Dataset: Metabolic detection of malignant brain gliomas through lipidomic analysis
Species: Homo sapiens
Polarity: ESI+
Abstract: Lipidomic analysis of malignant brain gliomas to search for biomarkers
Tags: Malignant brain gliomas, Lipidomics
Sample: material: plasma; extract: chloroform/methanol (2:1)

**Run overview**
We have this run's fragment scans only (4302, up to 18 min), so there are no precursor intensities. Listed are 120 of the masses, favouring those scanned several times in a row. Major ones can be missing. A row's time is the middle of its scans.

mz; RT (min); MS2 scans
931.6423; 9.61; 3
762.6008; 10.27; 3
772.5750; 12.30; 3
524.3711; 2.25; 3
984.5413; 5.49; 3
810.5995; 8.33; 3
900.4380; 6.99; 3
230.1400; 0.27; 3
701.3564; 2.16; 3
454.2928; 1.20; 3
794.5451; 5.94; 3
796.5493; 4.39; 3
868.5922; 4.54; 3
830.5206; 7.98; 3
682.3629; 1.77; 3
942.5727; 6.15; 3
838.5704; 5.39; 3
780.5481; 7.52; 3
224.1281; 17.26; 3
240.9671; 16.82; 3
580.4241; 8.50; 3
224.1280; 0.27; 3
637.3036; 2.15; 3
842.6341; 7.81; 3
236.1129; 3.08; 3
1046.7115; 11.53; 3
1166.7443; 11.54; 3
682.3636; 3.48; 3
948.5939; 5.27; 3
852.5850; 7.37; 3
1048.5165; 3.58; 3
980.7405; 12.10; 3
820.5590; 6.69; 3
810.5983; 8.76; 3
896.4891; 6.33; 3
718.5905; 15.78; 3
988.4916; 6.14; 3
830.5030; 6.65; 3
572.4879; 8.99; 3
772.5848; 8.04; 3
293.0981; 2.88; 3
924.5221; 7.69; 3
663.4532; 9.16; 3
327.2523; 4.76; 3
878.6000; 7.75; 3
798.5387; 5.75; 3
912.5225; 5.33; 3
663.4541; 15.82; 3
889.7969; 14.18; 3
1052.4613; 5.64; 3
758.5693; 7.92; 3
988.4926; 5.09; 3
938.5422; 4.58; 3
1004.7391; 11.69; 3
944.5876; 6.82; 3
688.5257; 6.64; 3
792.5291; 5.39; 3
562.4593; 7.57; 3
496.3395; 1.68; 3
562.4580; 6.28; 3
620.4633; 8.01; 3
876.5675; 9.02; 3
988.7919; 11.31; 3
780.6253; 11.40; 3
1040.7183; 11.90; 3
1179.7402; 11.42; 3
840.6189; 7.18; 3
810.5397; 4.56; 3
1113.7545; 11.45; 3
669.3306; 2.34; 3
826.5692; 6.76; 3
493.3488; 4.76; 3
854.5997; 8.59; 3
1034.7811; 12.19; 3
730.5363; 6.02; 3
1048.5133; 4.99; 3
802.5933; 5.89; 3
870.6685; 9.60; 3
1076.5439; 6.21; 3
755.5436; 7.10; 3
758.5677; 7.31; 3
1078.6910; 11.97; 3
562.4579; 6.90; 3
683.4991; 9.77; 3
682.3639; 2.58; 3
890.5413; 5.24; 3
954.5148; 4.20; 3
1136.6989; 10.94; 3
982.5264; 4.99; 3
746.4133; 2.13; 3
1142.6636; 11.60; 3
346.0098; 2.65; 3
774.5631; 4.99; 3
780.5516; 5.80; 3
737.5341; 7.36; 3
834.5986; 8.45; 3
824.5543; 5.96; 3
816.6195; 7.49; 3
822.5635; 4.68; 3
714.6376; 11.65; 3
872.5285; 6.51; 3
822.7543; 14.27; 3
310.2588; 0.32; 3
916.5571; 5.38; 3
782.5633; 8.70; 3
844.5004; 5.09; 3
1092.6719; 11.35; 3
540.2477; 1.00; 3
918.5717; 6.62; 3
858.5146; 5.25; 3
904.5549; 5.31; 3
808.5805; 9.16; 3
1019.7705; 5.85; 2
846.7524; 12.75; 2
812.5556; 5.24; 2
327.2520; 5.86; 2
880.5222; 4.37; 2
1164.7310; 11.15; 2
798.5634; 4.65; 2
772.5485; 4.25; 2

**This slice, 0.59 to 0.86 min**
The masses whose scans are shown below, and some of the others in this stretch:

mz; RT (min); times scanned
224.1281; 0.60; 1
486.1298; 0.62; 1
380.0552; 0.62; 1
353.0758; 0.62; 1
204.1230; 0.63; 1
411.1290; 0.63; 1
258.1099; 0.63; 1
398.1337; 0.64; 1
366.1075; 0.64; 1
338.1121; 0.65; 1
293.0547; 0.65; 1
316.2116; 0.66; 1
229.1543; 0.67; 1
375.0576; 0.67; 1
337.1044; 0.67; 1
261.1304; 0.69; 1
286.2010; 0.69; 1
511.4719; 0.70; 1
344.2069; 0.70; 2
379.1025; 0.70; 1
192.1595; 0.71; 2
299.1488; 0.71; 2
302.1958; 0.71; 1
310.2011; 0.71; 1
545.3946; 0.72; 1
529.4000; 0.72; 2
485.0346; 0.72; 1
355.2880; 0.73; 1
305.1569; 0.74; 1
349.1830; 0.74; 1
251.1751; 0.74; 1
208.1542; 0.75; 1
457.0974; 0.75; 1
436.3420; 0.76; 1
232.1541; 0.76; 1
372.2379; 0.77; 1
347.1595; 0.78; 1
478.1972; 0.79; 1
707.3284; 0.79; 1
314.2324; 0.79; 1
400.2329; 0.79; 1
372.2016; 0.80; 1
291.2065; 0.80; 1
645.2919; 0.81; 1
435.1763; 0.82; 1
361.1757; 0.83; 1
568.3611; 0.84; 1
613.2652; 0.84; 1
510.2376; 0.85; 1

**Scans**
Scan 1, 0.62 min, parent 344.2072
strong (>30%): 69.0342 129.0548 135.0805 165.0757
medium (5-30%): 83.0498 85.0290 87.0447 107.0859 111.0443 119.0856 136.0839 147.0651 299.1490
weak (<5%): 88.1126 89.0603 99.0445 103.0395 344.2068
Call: Ion formula probably C17H30NO6+. Confidence 0.64.
Peak formulas, by exact mass: 69.0342: C4H5O+; 83.0498: C5H7O+; 85.0290: C4H5O2+; 87.0447: C4H7O2+; 103.0395: C4H7O3+; 107.0859: C8H11+; 111.0443: C6H7O2+; 119.0856: C9H11+; 129.0548: C6H9O3+; 135.0805: C9H11O+; 147.0651: C6H11O4+; 165.0757: C6H13O5+; 299.1490: C15H23O6+ (C2H7N lost); 344.2068: C17H30NO6+ precursor

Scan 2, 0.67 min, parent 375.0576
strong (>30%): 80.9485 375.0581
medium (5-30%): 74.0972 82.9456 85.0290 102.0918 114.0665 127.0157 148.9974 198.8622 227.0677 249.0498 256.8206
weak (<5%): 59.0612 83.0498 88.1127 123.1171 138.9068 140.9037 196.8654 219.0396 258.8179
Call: C9H22NaO10P2+; most likely C9H22O10P2 as [M+Na]+. No structure assigned.

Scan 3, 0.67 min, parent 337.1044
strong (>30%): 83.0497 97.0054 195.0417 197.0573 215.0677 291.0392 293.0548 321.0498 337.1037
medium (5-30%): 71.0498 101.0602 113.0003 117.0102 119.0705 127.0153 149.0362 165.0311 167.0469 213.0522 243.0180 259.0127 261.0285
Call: C15H22KO6+; most likely C15H22O6 as [M+K]+. No structure assigned. This ion alone may not settle the call. Confidence 0.80.
Peak formulas, by exact mass: 71.0498: C4H7O+; 83.0497: C5H7O+; 97.0054: C3H6KO+; 101.0602: C5H9O2+; 113.0003: C3H6KO2+; 117.0102: C6H6K+; 119.0705: C5H11O3+; 127.0153: C4H8KO2+; 149.0362: C7H10KO+; 165.0311: C7H10KO2+; 167.0469: C7H12KO2+; 195.0417: C8H12KO3+; 197.0573: C8H14KO3+; 213.0522: C8H14KO4+; 215.0677: C8H16KO4+; 337.1037: C15H22KO6+ precursor

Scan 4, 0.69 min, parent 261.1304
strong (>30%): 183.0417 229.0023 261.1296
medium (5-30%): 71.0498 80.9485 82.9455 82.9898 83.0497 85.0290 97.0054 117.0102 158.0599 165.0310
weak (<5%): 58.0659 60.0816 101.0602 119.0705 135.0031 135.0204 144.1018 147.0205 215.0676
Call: Fragments with one fitting formula: 119.0705 C5H11O3+, 60.0816 C3H10N+, 58.0659 C3H8N+. No formula scored well. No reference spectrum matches.

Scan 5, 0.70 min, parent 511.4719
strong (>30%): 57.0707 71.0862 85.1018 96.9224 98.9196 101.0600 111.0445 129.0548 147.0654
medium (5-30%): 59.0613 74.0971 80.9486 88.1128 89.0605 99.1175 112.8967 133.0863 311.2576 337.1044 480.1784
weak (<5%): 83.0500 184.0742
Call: Ion formula probably C32H63O4+. Confidence 0.69.
Peak formulas, by exact mass: 57.0707: C4H9+; 71.0862: C5H11+; 83.0500: C5H7O+; 85.1018: C6H13+; 99.1175: C7H15+; 101.0600: C5H9O2+; 111.0445: C6H7O2+; 129.0548: C6H9O3+; 147.0654: C6H11O4+; 311.2576: C19H35O3+

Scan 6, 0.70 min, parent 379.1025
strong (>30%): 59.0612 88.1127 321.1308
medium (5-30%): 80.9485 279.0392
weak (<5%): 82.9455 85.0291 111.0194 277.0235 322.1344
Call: Fragments with one fitting formula: 88.1127 C5H14N+, 59.0612 C2H7N2+. No formula scored well. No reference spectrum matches.

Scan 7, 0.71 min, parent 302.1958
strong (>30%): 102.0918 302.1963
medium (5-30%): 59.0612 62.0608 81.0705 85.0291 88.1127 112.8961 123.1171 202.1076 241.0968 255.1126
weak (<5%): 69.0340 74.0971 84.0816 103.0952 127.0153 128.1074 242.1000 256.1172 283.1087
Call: [M+H]+ of C15H27NO5; best candidate, uncertain: CC1(C)CC(OC(=O)CCC(=O)O)CC(C)(C)N1CCO. This scan alone may not settle the call. Confidence 0.58.
Peak formulas, by exact mass: 62.0608: C2H8NO+; 81.0705: C6H9+; 84.0816: C5H10N+; 85.0291: C4H5O2+; 88.1127: C5H14N+; 102.0918: C5H12NO+; 123.1171: C9H15+; 202.1076: C9H16NO4+; 302.1963: C15H28NO5+ precursor
Possible structures for C15H27NO5 [M+H]+ (probability): CC1(C)CC(OC(=O)CCC(=O)O)CC(C)(C)N1CCO 58%; CC1(C)CC(O)CC(C)(C)N1CCOC(=O)CCC(=O)O 4%; CCON1C(C)(C)CC(OC(=O)CCC(=O)O)CC1(C)C 3%; CC(O)N1C(C)(C)CC(OC(=O)CCC(=O)O)CC1(C)C 3%; other 32%

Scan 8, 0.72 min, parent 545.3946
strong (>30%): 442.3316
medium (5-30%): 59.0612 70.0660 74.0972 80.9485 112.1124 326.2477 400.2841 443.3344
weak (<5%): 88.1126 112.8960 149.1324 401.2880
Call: Ion formula probably C32H53N2O5+. Confidence 0.61.
Peak formulas, by exact mass: 59.0612: C2H7N2+; 70.0660: C4H8N+; 74.0972: C4H12N+; 88.1126: C5H14N+; 112.1124: C7H14N+; 326.2477: C22H32NO+; 400.2841: C25H38NO3+; 442.3316: C28H44NO3+

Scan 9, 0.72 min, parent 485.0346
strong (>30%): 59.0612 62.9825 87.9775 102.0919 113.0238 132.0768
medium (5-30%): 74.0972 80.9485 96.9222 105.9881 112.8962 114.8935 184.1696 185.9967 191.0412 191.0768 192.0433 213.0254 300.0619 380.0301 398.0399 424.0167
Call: Fragments with one fitting formula: 113.0238 C5H5O3+, 74.0972 C4H12N+, 59.0612 C2H7N2+. No formula scored well. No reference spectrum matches.

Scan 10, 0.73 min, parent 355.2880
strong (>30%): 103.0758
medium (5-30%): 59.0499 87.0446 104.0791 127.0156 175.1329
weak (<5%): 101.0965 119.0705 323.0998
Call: Ion formula probably C17H40NO6+. What was isolated is the M+1 isotope of that ion. Confidence 0.57.

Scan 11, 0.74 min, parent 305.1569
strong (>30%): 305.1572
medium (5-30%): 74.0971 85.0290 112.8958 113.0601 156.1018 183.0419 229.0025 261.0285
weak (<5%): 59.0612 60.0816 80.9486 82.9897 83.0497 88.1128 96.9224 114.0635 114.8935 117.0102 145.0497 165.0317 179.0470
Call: Fragments with one fitting formula: 88.1128 C5H14N+, 85.0290 C4H5O2+, 74.0971 C4H12N+, 60.0816 C3H10N+, 59.0612 C2H7N2+. Commonly read as 85.0290 (the acylcarnitine marker), though other structures fit. No formula scored well. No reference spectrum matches.

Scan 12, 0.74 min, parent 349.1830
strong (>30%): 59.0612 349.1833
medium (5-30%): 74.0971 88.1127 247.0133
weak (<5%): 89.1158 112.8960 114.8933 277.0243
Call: Fragments with one fitting formula: 88.1127 C5H14N+, 74.0971 C4H12N+, 59.0612 C2H7N2+. No formula scored well. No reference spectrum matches.

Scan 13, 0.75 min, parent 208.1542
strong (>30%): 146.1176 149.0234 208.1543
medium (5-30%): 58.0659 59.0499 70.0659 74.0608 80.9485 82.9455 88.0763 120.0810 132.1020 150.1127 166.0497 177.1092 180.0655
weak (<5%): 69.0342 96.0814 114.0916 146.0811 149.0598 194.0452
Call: C9H22NO4+; most likely C9H21NO4 as [M+H]+. No structure assigned. Confidence 0.79.
Peak formulas, by exact mass: 58.0659: C3H8N+; 59.0499: C3H7O+; 69.0342: C4H5O+; 70.0659: C4H8N+; 74.0608: C3H8NO+; 88.0763: C4H10NO+; 96.0814: C6H10N+; 114.0916: C6H12NO+; 120.0810: C8H10N+; 132.1020: C6H14NO2+ (C3H8O2 lost); 146.0811: C6H12NO3+; 146.1176: C7H16NO2+ (C2H6O2 lost); 150.1127: C6H16NO3+ (C3H6O lost); 208.1543: C9H22NO4+ precursor

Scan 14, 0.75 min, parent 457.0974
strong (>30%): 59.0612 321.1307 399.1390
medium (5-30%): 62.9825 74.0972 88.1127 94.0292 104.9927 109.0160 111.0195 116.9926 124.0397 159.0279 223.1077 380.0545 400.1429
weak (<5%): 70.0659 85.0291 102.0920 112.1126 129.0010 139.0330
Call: Fragments with one fitting formula: 88.1127 C5H14N+, 74.0972 C4H12N+, 59.0612 C2H7N2+. No formula scored well. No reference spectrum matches.

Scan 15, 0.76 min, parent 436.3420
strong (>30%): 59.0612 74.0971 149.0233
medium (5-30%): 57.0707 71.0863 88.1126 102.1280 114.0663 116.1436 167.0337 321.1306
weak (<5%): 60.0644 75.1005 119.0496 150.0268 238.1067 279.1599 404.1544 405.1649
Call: The ion is C26H46NO4+. This scan alone may not settle the call. Confidence 0.92.
Peak formulas, by exact mass: 57.0707: C4H9+; 71.0863: C5H11+; 149.0233: C8H5O3+; 167.0337: C8H7O4+; 238.1067: C12H16NO4+

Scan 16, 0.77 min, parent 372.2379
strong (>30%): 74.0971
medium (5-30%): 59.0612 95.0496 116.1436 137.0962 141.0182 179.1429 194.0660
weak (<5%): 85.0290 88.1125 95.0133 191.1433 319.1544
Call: Formula candidates: C19H34NO6+, score 0.58. If C19H34NO6+: assigned product ions: 194.0660 C6H12NO6+, 191.1433 C13H19O+, 179.1429 C12H19O+, 141.0182 C6H5O4+, 137.0962 C9H13O+, 95.0496 C6H7O+, 85.0290 C4H5O2+. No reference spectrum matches.

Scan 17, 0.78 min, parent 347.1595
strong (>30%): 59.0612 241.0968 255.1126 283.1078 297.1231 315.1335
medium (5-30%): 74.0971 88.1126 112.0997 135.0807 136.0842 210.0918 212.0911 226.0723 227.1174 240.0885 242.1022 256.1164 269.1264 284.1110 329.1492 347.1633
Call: C18H23N2O5+; most likely C18H22N2O5 as [M+H]+. No structure assigned. This scan alone may not settle the call. Confidence 0.91.
Peak formulas, by exact mass: 59.0612: C2H7N2+; 74.0971: C4H12N+; 88.1126: C5H14N+; 135.0807: C9H11O+; 210.0918: C14H12NO+; 212.0911: C10H14NO4+; 226.0723: C10H12NO5+; 227.1174: C14H15N2O+; 240.0885: C11H14NO5+; 241.0968: C14H13N2O2+; 255.1126: C15H15N2O2+ (C3H8O3 lost); 283.1078: C16H15N2O3+; 297.1231: C17H17N2O3+; 315.1335: C17H19N2O4+ (CH4O lost); 329.1492: C18H21N2O4+ (H2O lost); 347.1633: C18H23N2O5+ precursor

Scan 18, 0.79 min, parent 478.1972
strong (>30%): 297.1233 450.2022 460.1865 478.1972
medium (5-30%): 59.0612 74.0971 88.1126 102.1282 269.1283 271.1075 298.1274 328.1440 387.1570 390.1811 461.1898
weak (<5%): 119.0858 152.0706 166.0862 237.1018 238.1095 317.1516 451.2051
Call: Precursor loses H2O to 460.1865, CO to 450.2022. Formula candidates: C26H28N3O6+, score 0.62. If right, neutral C26H27N3O6, [M+H]+. If C26H28N3O6+: peaks explained: 460.1865 C26H26N3O5+, 450.2022 C25H28N3O5+, 390.1811 C23H24N3O3+, 387.1570 C20H23N2O6+, 328.1440 C21H18N3O+, 317.1516 C17H21N2O4+, 297.1233 C17H17N2O3+, 271.1075 C15H15N2O3+, 269.1283 C16H17N2O2+, 238.1095 C12H16NO4+, 237.1018 C15H13N2O+, 166.0862 C9H12NO2+, 152.0706 C8H10NO2+, 119.0858 C9H11+, 102.1282 C6H16N+, 88.1126 C5H14N+, 74.0971 C4H12N+, 59.0612 C2H7N2+. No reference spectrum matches.

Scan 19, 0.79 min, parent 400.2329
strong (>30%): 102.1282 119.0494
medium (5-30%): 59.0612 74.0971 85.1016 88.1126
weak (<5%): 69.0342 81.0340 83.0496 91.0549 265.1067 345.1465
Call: Fragments with one fitting formula: 102.1282 C6H16N+, 88.1126 C5H14N+, 85.1016 C6H13+, 74.0971 C4H12N+, 59.0612 C2H7N2+. No formula scored well. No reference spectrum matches.

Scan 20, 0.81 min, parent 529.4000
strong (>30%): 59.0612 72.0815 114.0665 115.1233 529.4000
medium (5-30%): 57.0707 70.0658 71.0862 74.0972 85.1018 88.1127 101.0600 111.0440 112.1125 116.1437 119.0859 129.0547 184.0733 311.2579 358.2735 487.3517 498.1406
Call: C32H53N2O4+; most likely C32H53N2O4 as [M]+. No structure assigned. Confidence 0.90. Class: Steroids and steroid derivatives. This scan alone may not settle the call.
Peak formulas, by exact mass: 57.0707: C4H9+; 59.0612: C2H7N2+; 70.0658: C4H8N+; 71.0862: C5H11+; 72.0815: C4H10N+; 74.0972: C4H12N+; 85.1018: C6H13+; 88.1127: C5H14N+; 101.0600: C5H9O2+; 111.0440: C6H7O2+; 112.1125: C7H14N+; 115.1233: C6H15N2+; 116.1437: C7H18N+; 119.0859: C9H11+; 129.0547: C6H9O3+; 311.2579: C19H35O3+; 358.2735: C23H36NO2+; 487.3517: C29H47N2O4+ (C3H6 lost); 529.4000: C32H53N2O4+ precursor

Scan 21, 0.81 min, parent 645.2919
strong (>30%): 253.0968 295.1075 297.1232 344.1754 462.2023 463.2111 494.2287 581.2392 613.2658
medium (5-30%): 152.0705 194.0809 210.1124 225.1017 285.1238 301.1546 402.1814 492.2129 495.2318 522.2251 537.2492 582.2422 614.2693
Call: C35H41N4O8+; most likely C35H40N4O8 as [M+H]+. No structure assigned. Confidence 0.75.
Peak formulas, by exact mass: 152.0705: C8H10NO2+; 194.0809: C10H12NO3+; 210.1124: C11H16NO3+; 225.1017: C14H13N2O+; 253.0968: C15H13N2O2+; 285.1238: C16H17N2O3+; 295.1075: C17H15N2O3+; 297.1232: C17H17N2O3+; 301.1546: C17H21N2O3+; 344.1754: C22H22N3O+; 402.1814: C24H24N3O3+; 462.2023: C26H28N3O5+; 492.2129: C27H30N3O6+; 494.2287: C27H32N3O6+; 522.2251: C28H32N3O7+; 581.2392: C33H33N4O6+; 613.2658: C34H37N4O7+ (CH4O lost)
Possible structures for C35H40N4O8 [M+H]+ (probability): C=CC1=C(C)C(=C(OC)c2[nH]c(C(OC)c3[nH]c(C=C4NC(=O)C(C)=C4C=C)c(C)c3CCC(=O)O)c(CCC(=O)O)c2C)NC1=O 19%; other 81%

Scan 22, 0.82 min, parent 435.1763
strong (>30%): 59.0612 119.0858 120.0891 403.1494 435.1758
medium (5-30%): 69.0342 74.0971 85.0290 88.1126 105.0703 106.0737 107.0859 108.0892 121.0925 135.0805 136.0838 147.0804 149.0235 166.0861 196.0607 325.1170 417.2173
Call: Fragments with one fitting formula: 119.0858 C9H11+, 107.0859 C8H11+, 105.0703 C8H9+, 88.1126 C5H14N+, 85.0290 C4H5O2+, 74.0971 C4H12N+, 69.0342 C4H5O+, 59.0612 C2H7N2+. Formula candidates: C21H27N2O8+, score 0.14. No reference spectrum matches.

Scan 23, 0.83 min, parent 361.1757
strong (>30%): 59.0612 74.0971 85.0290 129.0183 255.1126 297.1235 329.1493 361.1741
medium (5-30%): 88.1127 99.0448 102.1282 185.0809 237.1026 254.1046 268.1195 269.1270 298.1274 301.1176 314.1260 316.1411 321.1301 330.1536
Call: C19H25N2O5+; most likely C19H24N2O5 as [M+H]+. No structure assigned. This scan alone may not settle the call. Confidence 0.81.
Peak formulas, by exact mass: 59.0612: C2H7N2+; 74.0971: C4H12N+; 85.0290: C4H5O2+; 88.1127: C5H14N+; 99.0448: C5H7O2+; 102.1282: C6H16N+; 129.0183: C5H5O4+; 185.0809: C9H13O4+; 254.1046: C12H16NO5+; 255.1126: C15H15N2O2+; 268.1195: C13H18NO5+ (C6H7N lost); 269.1270: C13H19NO5+•; 297.1235: C17H17N2O3+; 301.1176: C16H17N2O4+ (C3H8O lost); 314.1260: C17H18N2O4+•; 316.1411: C17H20N2O4+•; 329.1493: C18H21N2O4+ (CH4O lost); 361.1741: C19H25N2O5+ precursor

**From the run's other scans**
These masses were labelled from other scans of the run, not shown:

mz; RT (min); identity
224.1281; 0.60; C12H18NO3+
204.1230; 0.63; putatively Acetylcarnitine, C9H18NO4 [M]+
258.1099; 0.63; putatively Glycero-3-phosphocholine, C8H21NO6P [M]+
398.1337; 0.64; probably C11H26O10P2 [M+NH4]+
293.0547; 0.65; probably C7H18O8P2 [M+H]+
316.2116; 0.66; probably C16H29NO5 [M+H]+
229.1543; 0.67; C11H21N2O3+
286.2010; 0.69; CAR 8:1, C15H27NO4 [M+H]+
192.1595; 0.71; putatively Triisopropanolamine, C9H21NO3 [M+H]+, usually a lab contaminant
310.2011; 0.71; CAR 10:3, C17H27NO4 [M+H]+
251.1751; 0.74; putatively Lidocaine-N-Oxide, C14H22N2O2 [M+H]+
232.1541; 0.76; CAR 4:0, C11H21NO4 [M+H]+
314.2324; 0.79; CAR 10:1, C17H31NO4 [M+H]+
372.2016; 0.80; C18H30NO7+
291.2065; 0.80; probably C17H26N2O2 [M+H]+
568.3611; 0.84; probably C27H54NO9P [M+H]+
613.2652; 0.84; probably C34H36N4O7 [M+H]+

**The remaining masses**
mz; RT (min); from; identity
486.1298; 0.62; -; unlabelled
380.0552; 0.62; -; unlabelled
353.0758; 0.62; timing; probably [M+H]+ of the molecule that gives 375.0576 (C9H22O10P2)
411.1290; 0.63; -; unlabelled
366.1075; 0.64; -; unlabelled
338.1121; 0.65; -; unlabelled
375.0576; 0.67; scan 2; probably C9H22O10P2 [M+Na]+
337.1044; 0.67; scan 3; probably C15H22O6 [M+K]+
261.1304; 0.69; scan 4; unlabelled
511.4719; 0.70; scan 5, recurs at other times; tentatively C32H63O4+ (perhaps background, or a peak's tail)
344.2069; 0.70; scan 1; tentatively C17H30NO6+
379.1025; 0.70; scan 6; unlabelled
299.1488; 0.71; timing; probably [M+H]+ of the molecule that gives 337.1044 (C15H22O6)
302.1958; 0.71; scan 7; tentatively CC1(C)CC(OC(=O)CCC(=O)O)CC(C)(C)N1CCO, C15H27NO5 [M+H]+, usually a lab contaminant
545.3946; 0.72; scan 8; tentatively C32H53N2O5+
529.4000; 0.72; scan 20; probably C32H53N2O4 [M]+
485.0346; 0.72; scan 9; unlabelled
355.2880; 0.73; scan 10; perhaps an isotope peak of C17H40NO6+
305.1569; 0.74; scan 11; unlabelled
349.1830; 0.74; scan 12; unlabelled
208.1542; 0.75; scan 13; probably C9H21NO4 [M+H]+
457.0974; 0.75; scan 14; unlabelled
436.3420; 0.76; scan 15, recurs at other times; probably C26H46NO4+ (perhaps background, or a peak's tail)
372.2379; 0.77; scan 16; unlabelled
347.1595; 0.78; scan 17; probably C18H22N2O5 [M+H]+
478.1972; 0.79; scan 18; unlabelled
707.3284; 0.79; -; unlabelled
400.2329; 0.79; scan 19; unlabelled
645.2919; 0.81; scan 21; probably C35H40N4O8 [M+H]+
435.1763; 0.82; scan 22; unlabelled
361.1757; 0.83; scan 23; probably C19H24N2O5 [M+H]+
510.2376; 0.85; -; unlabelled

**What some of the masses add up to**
- At 0.67 min, 2 masses probably come from one molecule, C9H22O10P2: 375.0576 [M+Na]+ and 353.0758 [M+H]+.
- At 0.67 min, 2 masses probably come from one molecule, C15H22O6: 337.1044 [M+K]+ and 299.1488 [M+H]+.